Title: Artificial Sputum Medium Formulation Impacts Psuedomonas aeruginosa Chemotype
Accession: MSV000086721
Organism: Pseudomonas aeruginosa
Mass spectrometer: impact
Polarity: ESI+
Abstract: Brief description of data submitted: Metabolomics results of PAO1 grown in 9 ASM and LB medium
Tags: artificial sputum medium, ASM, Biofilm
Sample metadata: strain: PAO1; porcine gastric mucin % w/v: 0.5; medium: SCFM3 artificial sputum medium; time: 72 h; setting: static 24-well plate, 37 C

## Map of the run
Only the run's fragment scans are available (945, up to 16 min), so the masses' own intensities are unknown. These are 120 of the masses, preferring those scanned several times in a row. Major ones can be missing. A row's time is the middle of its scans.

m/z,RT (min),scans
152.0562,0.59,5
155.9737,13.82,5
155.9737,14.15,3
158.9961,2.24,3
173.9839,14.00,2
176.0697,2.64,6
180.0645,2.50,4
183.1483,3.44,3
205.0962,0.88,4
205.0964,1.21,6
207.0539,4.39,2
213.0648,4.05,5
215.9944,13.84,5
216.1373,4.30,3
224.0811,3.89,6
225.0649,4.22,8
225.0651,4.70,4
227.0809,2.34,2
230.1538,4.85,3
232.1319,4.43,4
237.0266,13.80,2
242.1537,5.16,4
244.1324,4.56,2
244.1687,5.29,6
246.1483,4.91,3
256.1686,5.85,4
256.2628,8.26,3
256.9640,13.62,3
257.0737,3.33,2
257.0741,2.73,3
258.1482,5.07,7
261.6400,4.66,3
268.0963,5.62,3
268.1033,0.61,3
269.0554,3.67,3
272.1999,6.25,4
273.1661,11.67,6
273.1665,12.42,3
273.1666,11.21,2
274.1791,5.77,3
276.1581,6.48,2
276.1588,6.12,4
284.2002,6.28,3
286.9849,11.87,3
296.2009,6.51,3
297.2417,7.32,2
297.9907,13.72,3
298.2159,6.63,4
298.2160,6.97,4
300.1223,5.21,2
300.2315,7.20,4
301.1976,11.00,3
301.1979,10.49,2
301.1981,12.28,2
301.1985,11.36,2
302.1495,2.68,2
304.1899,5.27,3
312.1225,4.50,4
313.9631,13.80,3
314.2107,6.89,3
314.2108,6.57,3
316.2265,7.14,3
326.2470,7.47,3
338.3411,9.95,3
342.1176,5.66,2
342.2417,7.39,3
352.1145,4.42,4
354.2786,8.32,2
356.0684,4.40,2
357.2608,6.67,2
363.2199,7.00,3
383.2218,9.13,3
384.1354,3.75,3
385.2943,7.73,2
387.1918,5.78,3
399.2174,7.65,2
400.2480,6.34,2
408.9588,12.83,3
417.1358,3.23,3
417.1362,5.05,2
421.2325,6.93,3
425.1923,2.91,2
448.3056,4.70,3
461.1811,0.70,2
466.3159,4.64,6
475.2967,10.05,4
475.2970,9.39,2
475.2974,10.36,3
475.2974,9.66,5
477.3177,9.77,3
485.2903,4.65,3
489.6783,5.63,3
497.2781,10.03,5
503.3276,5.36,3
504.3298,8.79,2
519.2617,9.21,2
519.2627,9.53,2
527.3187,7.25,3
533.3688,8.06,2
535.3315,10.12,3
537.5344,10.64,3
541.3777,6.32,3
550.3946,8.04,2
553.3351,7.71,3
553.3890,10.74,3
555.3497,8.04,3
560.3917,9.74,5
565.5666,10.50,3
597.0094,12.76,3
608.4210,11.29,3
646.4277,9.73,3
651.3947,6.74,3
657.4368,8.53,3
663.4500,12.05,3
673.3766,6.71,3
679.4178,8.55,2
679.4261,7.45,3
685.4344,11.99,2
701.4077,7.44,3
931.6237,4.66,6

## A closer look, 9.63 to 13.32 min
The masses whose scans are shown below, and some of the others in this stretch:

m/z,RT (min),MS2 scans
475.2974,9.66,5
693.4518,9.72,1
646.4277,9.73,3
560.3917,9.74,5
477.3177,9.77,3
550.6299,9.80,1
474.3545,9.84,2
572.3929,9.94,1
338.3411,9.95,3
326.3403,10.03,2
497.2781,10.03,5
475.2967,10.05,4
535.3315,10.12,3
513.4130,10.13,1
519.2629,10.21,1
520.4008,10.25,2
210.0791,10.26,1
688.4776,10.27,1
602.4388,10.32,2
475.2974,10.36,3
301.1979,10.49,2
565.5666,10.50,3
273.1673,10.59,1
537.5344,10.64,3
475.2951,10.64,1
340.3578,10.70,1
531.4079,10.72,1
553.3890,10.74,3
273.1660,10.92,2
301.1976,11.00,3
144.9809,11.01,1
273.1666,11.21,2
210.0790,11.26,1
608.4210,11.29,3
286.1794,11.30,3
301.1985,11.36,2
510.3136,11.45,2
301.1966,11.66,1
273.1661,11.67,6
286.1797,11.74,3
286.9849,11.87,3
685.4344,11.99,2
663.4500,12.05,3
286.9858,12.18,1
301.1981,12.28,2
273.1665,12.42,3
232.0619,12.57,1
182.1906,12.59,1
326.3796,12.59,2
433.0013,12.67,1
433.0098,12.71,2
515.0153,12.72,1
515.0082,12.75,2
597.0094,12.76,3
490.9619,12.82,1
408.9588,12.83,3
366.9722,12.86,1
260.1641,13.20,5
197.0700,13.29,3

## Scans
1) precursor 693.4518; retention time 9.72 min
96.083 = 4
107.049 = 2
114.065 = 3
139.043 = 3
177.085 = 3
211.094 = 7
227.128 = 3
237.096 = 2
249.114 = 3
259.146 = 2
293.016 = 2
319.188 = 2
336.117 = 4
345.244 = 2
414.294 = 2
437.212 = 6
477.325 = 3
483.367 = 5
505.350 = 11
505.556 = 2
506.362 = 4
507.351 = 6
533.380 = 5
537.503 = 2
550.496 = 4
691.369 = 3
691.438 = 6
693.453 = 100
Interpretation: Ion formula probably C37H66NaO10+.
Peak formulas, by exact mass: 107.049: C7H7O+; 211.094: C9H16NaO4+; 227.128: C12H19O4+; 237.096: C9H17O7+; 249.114: C14H17O4+; 345.244: C22H33O3+; 437.212: C21H34NaO8+; 507.351: C26H51O9+ (loss of C11H15NaO); 693.453: C37H66NaO10+ precursor

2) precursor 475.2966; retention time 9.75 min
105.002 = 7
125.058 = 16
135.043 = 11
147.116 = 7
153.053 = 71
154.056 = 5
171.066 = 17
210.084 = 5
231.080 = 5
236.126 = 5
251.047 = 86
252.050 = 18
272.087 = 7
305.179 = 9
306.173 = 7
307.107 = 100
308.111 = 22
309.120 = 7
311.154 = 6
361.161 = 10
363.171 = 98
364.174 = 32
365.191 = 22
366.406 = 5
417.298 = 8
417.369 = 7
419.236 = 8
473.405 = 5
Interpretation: [M+H]+ of C28H43O4P; best candidate, uncertain: bis(2,4-ditert-butylphenyl) hydrogen phosphate, CC(C)(C)c1ccc(OP(=O)(O)Oc2ccc(C(C)(C)C)cc2C(C)(C)C)c(C(C)(C)C)c1.
Chance of each structure for C28H43O4P [M+H]+: 0.63 bis(2,4-ditert-butylphenyl) hydrogen phosphate, CC(C)(C)c1ccc(OP(=O)(O)Oc2ccc(C(C)(C)C)cc2C(C)(C)C)c(C(C)(C)C)c1; 0.37 not listed
Peak formulas, by exact mass: 147.116: C11H15+; 231.080: C17H11O+; 307.107: C16H20O4P+ (loss of C12H24); 363.171: C20H28O4P+ (loss of C8H16); 419.236: C24H36O4P+ (loss of C4H8)

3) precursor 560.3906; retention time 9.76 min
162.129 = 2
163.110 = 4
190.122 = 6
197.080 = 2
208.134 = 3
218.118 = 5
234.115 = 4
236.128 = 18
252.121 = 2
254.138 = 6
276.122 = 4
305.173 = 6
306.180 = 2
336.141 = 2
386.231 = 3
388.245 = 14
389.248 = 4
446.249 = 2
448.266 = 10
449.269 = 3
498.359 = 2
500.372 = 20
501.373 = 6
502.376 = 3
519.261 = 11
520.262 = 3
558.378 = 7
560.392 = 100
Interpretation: Ion C31H55NNaO6+, likely [M+Na]+ of C31H55NO6; structure open. A better scan would help confirm this.
Peak formulas, by exact mass: 163.110: C9H16NaO+; 190.122: C12H16NO+; 197.080: C10H13O4+; 208.134: C12H18NO2+; 218.118: C13H16NO2+; 236.128: C13H18NO3+; 254.138: C13H20NO4+; 276.122: C15H18NO4+; 336.141: C15H23NNaO6+; 386.231: C21H33NNaO4+ (loss of C10H22O2); 388.245: C21H35NNaO4+ (loss of C10H20O2); 446.249: C23H37NNaO6+ (loss of C8H18); 448.266: C23H39NNaO6+ (loss of C8H16); 560.392: C31H55NNaO6+ precursor

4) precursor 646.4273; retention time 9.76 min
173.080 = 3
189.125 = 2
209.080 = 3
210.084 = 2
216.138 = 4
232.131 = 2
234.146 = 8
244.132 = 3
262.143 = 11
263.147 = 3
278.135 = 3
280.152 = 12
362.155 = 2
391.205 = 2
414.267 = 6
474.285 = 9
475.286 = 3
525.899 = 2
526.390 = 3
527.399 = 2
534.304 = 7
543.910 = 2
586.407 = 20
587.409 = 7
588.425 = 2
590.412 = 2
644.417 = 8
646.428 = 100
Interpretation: Ion formula probably C35H61NNaO8+.
Peak formulas, by exact mass: 173.080: C8H13O4+; 189.125: C11H18NaO+; 209.080: C11H13O4+; 216.138: C14H18NO+; 262.143: C15H20NO3+; 278.135: C13H21NNaO4+; 362.155: C17H25NNaO6+; 474.285: C25H41NNaO6+ (loss of C10H20O2); 526.390: C33H52NO4+; 534.304: C27H45NNaO8+ (loss of C8H16); 586.407: C33H57NNaO6+ (loss of C2H4O2); 646.428: C35H61NNaO8+ precursor

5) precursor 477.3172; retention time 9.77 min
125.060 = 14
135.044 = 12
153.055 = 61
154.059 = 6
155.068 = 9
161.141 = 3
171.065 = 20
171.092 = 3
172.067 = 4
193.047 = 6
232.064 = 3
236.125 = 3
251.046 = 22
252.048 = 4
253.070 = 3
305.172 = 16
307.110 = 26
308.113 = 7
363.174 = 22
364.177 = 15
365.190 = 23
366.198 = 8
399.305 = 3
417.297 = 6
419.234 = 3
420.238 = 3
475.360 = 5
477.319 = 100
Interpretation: Ion C26H46NaO6+, likely [M+Na]+ of C26H46O6; structure open. A better scan would help confirm this.
Peak formulas, by exact mass: 125.060: C7H9O2+; 135.044: C8H7O2+; 153.055: C8H9O3+; 155.068: C6H12NaO3+; 171.065: C8H11O4+; 193.047: C8H10NaO4+; 305.172: C16H26NaO4+ (loss of C10H20O2); 365.190: C18H30NaO6+ (loss of C8H16); 417.297: C24H42NaO4+ (loss of C2H4O2); 477.319: C26H46NaO6+ precursor

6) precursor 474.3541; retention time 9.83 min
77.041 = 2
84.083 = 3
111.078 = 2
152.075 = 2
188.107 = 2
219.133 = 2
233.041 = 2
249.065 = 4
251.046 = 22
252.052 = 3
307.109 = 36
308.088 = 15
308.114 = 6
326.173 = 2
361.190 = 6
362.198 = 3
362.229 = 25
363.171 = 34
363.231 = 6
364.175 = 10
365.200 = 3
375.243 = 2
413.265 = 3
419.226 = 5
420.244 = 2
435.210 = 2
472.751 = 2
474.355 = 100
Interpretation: Ion formula probably C29H48NO4+. A better scan would help confirm this.

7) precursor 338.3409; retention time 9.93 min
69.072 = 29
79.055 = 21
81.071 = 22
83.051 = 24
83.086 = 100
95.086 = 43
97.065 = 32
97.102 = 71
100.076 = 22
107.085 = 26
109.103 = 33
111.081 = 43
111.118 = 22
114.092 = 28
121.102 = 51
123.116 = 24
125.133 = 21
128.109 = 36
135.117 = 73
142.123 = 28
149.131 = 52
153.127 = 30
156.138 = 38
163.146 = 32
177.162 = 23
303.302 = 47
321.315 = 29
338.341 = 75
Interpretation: Ion C22H44NO+, likely [M+H]+ of C22H43NO; structure open. Likely class: Fatty Acyls.
Peak formulas, by exact mass: 79.055: C6H7+; 81.071: C6H9+; 83.086: C6H11+; 95.086: C7H11+; 97.065: C6H9O+; 97.102: C7H13+; 100.076: C5H10NO+; 107.085: C8H11+; 111.081: C7H11O+; 114.092: C6H12NO+; 121.102: C9H13+; 123.116: C9H15+; 125.133: C9H17+; 135.117: C10H15+; 142.123: C8H16NO+ (loss of C14H28); 153.127: C10H17O+ (loss of C12H27N); 156.138: C9H18NO+ (loss of C13H26); 177.162: C13H21+; 303.302: C22H39+ (loss of H2O + NH3); 321.315: C22H41O+ (loss of NH3); 338.341: C22H44NO+ precursor

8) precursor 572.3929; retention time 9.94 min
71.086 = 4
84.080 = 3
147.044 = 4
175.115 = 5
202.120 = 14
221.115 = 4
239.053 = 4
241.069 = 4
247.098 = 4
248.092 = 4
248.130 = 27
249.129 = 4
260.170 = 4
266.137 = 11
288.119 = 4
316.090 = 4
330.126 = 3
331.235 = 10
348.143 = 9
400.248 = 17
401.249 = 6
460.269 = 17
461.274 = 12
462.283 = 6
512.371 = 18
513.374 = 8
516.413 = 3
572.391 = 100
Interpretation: Mass differences fit C2H4O2 to 512.371. Small ions: 84.080 C5H10N+, 71.086 C5H11+. No formula scored well. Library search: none.

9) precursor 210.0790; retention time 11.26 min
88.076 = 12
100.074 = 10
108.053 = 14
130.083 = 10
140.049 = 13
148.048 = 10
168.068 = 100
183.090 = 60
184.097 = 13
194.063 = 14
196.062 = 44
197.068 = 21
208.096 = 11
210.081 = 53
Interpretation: Ion formula probably C7H16NO4S+. The call may need more than this one scan.

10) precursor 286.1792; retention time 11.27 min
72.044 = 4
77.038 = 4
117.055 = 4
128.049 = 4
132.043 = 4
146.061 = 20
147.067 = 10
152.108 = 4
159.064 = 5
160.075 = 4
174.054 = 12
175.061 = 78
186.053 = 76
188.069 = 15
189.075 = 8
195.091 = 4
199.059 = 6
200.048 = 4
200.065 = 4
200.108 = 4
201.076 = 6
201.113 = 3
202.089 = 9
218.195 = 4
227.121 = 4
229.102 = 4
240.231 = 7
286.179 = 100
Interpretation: Ion C18H24NO2+, likely [M+H]+ of C18H23NO2; structure open.
Peak formulas, by exact mass: 72.044: C3H6NO+; 77.038: C6H5+; 128.049: C9H6N+ (loss of C9H18O2); 132.043: C8H6NO+ (loss of C10H18O); 152.108: C9H14NO+ (loss of C9H10O); 160.075: C10H10NO+ (loss of C8H14O); 174.054: C10H8NO2+ (loss of C8H16); 186.053: C11H8NO2+ (loss of C7H16); 200.108: C13H14NO+ (loss of C5H10O); 286.179: C18H24NO2+ precursor

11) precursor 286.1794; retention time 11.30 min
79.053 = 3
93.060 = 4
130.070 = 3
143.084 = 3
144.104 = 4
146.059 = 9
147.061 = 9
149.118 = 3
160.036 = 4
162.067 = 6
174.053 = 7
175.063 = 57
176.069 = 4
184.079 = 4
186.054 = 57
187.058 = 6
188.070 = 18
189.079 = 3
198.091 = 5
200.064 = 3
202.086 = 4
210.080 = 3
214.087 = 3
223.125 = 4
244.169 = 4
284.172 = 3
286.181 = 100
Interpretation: Ion C18H24NO2+, likely [M+H]+ of C18H23NO2; structure open. Likely class: Quinolines and derivatives.
Peak formulas, by exact mass: 79.053: C6H7+; 146.059: C9H8NO+ (loss of C9H16O); 174.053: C10H8NO2+ (loss of C8H16); 176.069: C10H10NO2+ (loss of C8H14); 186.054: C11H8NO2+ (loss of C7H16); 188.070: C11H10NO2+ (loss of C7H14); 198.091: C13H12NO+ (loss of C5H12O); 202.086: C12H12NO2+ (loss of C6H12); 214.087: C13H12NO2+ (loss of C5H12); 244.169: C16H22NO+ (loss of C2H2O); 286.181: C18H24NO2+ precursor

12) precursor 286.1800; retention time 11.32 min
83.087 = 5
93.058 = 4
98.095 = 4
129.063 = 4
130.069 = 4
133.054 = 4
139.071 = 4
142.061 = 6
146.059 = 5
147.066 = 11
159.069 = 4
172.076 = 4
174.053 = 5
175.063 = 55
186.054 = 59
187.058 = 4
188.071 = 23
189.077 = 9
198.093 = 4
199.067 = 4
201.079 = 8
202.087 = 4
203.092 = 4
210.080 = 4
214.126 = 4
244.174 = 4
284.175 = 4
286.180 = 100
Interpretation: Ion C18H24NO2+, likely [M+H]+ of C18H23NO2; structure open. Likely class: Quinolines and derivatives.
Peak formulas, by exact mass: 98.095: C6H12N+ (loss of C12H12O2); 146.059: C9H8NO+ (loss of C9H16O); 172.076: C11H10NO+ (loss of C7H14O); 174.053: C10H8NO2+ (loss of C8H16); 186.054: C11H8NO2+ (loss of C7H16); 188.071: C11H10NO2+ (loss of C7H14); 202.087: C12H12NO2+ (loss of C6H12)

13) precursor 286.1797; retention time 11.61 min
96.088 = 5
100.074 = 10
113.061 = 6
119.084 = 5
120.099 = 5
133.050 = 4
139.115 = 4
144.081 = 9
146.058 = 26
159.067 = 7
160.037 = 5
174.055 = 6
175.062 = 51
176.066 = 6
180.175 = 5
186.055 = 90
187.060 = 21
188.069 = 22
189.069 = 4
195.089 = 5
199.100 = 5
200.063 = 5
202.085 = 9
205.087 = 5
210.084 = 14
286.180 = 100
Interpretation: Ion C18H24NO2+, likely [M+H]+ of C18H23NO2; structure open. Likely class: Quinolines and derivatives.
Peak formulas, by exact mass: 119.084: C9H11+ (loss of C9H13NO2); 144.081: C10H10N+ (loss of C8H14O2); 174.055: C10H8NO2+ (loss of C8H16); 186.055: C11H8NO2+ (loss of C7H16); 188.069: C11H10NO2+ (loss of C7H14); 202.085: C12H12NO2+ (loss of C6H12); 286.180: C18H24NO2+ precursor

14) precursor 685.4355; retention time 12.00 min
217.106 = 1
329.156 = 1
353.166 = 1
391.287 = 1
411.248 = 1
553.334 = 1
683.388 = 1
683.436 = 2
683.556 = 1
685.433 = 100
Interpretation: The ion is C42H63NaO4P+. This ion alone may not settle the call.

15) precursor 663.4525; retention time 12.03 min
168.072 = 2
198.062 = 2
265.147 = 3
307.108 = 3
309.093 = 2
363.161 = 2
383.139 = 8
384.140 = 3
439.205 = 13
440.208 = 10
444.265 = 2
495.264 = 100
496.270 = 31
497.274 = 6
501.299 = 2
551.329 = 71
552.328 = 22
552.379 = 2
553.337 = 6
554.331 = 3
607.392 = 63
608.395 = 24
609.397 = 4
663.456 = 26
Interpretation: Tris(2,4-di-tert-butylphenyl)phosphate, C42H63O4P, [M+H]+, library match (level 2). SMILES c1(C(C)(C)C)ccc(OP(=O)(Oc2ccc(C(C)(C)C)cc2C(C)(C)C)Oc2ccc(C(C)(C)C)cc2C(C)(C)C)c(C(C)(C)C)c1. (Organic acids and derivatives / Organic phosphoric acids and derivatives).
Peak formulas, by exact mass: 383.139: C22H24O4P+; 439.205: C26H32O4P+; 495.264: C30H40O4P+ (loss of C12H24); 551.329: C34H48O4P+ (loss of C8H16); 607.392: C38H56O4P+ (loss of C4H8); 663.456: C42H64O4P+ precursor

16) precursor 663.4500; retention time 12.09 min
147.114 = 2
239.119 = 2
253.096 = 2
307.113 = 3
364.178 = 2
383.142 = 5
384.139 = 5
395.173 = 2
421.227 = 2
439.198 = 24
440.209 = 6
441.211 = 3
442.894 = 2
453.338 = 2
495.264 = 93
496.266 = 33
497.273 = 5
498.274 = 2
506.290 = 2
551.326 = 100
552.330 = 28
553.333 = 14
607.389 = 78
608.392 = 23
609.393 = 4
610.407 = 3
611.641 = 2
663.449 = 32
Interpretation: Putatively Tris(2,4-di-tert-butylphenyl)phosphate (C42H63O4P, [M+H]+): CC(C)(C)c1ccc(OP(=O)(Oc2ccc(C(C)(C)C)cc2C(C)(C)C)Oc2ccc(C(C)(C)C)cc2C(C)(C)C)c(C(C)(C)C)c1. Compound class: Organic acids and derivatives / Organic phosphoric acids and derivatives.
Peak formulas, by exact mass: 383.142: C22H24O4P+; 495.264: C30H40O4P+ (loss of C12H24); 551.326: C34H48O4P+ (loss of C8H16); 607.389: C38H56O4P+ (loss of C4H8); 663.449: C42H64O4P+ precursor

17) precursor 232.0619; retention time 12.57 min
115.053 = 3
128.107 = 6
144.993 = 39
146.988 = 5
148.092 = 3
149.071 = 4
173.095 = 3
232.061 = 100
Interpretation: Likely 3[N-Morpholino]propane sulfonic acid, O=S(=O)(O)CCCN1CCOCC1 (C7H15NO4S, [M+Na]+). A better scan would help confirm this.
Chance of each structure for C7H15NO4S [M+Na]+: 0.77 3[N-Morpholino]propane sulfonic acid, O=S(=O)(O)CCCN1CCOCC1; 0.23 not listed
Peak formulas, by exact mass: 128.107: C7H14NO+ (*CCCN1CCOCC1); 144.993: C3H6NaO3S+ (loss of C4H9NO); 232.061: C7H15NNaO4S+ precursor

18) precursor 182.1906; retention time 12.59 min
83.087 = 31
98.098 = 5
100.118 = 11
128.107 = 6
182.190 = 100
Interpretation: The ion is C12H24N+.

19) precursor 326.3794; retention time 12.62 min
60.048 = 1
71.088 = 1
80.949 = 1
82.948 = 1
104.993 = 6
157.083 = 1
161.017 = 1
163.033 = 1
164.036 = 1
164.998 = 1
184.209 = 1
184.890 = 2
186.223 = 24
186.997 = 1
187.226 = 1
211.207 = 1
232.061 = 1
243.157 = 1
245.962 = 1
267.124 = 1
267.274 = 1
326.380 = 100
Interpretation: [M]+ of C22H48N; a weak lead is Didecyl-dimethylammonium, CCCCCCCCCC[N+](C)(C)CCCCCCCCCC or something close to it.
Chance of each structure for C22H48N [M]+: 0.37 Didecyl-dimethylammonium, CCCCCCCCCC[N+](C)(C)CCCCCCCCCC; 0.63 not listed
Peak formulas, by exact mass: 186.223: C12H28N+ (loss of C10H20); 326.380: C22H48N+ precursor

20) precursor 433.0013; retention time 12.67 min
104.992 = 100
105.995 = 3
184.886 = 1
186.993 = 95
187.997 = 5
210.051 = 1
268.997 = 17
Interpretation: Reads as salt cluster ion (C10H15O10Na6+).

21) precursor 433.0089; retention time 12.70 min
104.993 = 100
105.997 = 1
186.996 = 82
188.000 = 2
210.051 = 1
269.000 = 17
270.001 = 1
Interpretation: Reads as salt cluster ion (C10H15O10Na6+).

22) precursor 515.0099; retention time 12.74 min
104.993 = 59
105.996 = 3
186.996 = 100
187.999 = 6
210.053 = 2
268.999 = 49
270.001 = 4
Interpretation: Formula only (level 4): C13H18BrF3N2O11, [M+H]+.

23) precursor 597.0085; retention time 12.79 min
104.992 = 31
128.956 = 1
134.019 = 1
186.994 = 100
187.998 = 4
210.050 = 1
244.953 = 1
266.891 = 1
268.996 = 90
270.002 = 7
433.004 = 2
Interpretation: Reads as salt cluster ion (C14H21O14Na8+).

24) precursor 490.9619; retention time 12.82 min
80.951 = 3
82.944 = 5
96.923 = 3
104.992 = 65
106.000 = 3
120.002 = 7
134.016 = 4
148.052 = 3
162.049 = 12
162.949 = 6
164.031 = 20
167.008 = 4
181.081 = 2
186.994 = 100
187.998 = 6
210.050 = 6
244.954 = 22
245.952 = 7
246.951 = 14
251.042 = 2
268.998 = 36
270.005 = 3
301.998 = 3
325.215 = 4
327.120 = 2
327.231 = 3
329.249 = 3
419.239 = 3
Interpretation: Reads as salt cluster ion (C10H15O10ClNa7+).

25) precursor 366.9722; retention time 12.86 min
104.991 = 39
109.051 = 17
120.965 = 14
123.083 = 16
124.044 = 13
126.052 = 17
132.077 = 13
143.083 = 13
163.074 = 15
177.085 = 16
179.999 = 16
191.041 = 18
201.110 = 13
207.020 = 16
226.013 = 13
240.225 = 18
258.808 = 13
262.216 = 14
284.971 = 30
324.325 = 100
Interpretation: Reads as salt cluster ion (C6H12O10PNa4+). A better scan would help confirm this.

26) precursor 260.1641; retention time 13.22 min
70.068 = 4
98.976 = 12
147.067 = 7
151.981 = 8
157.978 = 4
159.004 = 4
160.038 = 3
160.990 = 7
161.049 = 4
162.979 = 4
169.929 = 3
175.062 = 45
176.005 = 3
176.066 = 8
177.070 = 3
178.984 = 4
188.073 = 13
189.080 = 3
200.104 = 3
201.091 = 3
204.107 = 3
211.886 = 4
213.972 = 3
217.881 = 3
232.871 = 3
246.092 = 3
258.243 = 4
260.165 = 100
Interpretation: Ion C16H22NO2+, likely [M+H]+ of C16H21NO2; structure open. Likely class: Quinolines and derivatives.
Chance of each structure for C16H21NO2 [M+H]+: 0.16 2-heptyl-3-hydroxy-4(1H)-Quinolone, CCCCCCCc1nc2ccccc2c(O)c1O; 0.84 not listed
Peak formulas, by exact mass: 160.038: C9H6NO2+ (loss of C7H16); 201.091: C13H13O2+ (loss of C3H9N); 260.165: C16H22NO2+ precursor

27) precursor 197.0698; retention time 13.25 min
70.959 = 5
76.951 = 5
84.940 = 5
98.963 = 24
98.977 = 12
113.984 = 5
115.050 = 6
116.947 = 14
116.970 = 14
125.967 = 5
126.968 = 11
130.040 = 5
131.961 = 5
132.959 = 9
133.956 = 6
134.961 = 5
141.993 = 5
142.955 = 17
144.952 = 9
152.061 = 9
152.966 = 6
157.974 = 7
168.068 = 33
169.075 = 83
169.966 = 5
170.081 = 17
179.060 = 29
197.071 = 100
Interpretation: Ion C12H9N2O+, likely [M+H]+ of C12H8N2O; structure open.
Chance of each structure for C12H8N2O [M+H]+: 0.34 2-Phenazinol, O=c1ccc2nc3ccccc3[nH]c-2c1; 0.04 7H-1,7-phenanthrolin-4-one, O=c1ccnc2c1ccc1[nH]cccc12; 0.62 not listed
Peak formulas, by exact mass: 169.075: C11H9N2+ (loss of CO); 179.060: C12H7N2+ (loss of H2O); 197.071: C12H9N2O+ precursor

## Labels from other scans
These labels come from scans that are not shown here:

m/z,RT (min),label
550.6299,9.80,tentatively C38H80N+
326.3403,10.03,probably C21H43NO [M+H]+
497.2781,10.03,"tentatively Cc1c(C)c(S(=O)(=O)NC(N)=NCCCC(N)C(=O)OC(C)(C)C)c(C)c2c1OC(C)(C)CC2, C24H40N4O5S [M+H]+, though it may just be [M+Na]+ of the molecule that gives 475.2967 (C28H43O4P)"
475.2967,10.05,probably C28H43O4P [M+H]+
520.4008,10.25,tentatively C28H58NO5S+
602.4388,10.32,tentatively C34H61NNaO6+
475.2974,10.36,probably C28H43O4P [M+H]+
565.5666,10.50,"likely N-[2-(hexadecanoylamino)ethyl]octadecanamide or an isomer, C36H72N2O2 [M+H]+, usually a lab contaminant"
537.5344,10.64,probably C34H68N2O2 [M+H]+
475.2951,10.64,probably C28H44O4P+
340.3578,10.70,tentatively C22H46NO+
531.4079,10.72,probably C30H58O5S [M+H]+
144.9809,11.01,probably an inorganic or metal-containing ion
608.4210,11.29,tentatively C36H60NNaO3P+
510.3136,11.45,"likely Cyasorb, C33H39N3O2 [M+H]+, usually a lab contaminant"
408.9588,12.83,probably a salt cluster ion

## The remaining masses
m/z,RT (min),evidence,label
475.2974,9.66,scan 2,"tentatively bis(2,4-ditert-butylphenyl) hydrogen phosphate, C28H43O4P [M+H]+, usually a lab contaminant"
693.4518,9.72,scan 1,tentatively C37H66NaO10+
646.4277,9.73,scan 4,tentatively C35H61NNaO8+
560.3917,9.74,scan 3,probably C31H55NO6 [M+Na]+
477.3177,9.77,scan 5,probably C26H46O6 [M+Na]+
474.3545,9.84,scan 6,tentatively C29H48NO4+
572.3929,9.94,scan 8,unassigned
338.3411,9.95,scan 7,probably C22H43NO [M+H]+
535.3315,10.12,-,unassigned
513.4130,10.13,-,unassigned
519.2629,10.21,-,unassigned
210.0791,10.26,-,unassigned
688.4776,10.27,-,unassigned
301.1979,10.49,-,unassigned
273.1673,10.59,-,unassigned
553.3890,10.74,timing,probably [M+Na]+ of the molecule that gives 531.4079 (C30H58O5S)
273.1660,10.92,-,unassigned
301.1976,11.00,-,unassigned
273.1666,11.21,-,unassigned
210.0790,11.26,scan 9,tentatively C7H16NO4S+
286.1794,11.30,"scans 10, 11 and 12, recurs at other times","probably C18H23NO2 [M+H]+ (perhaps background, or a peak's tail)"
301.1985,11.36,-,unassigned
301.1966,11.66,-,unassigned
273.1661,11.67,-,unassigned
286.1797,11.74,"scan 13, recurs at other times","probably C18H23NO2 [M+H]+ (perhaps background, or a peak's tail)"
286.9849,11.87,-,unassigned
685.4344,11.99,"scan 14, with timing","probably [M+Na]+ of the molecule that gives 663.4500 (putatively Tris(2,4-di-tert-butylphenyl)phosphate), usually a lab contaminant"
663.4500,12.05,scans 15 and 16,"putatively Tris(2,4-di-tert-butylphenyl)phosphate, C42H63O4P [M+H]+, usually a lab contaminant"
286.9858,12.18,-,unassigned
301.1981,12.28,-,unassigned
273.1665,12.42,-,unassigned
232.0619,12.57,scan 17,"likely 3[N-Morpholino]propane sulfonic acid, C7H15NO4S [M+Na]+, usually a lab contaminant"
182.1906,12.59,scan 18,probably C12H24N+
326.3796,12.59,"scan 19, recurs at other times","tentatively Didecyl-dimethylammonium or an isomer, C22H48N [M]+, usually a lab contaminant (perhaps background, or a peak's tail)"
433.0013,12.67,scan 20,probably a salt cluster ion
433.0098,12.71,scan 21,probably a salt cluster ion
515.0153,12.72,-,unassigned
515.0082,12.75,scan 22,probably C13H18BrF3N2O11 [M+H]+
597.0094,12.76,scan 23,probably a salt cluster ion
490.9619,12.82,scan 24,probably a salt cluster ion
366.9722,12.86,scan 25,probably a salt cluster ion
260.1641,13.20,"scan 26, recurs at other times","probably C16H21NO2 [M+H]+ (perhaps background, or a peak's tail)"
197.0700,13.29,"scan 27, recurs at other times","probably C12H8N2O [M+H]+ (perhaps background, or a peak's tail)"

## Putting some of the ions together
- At 10.72 min, 2 masses probably come from one molecule, C30H58O5S: 531.4079 [M+H]+ and 553.3890 [M+Na]+.
- At 12.05 min, 2 masses probably come from one molecule, putatively Tris(2,4-di-tert-butylphenyl)phosphate (C42H63O4P), usually a lab contaminant: 663.4500 [M+H]+ and 685.4344 [M+Na]+.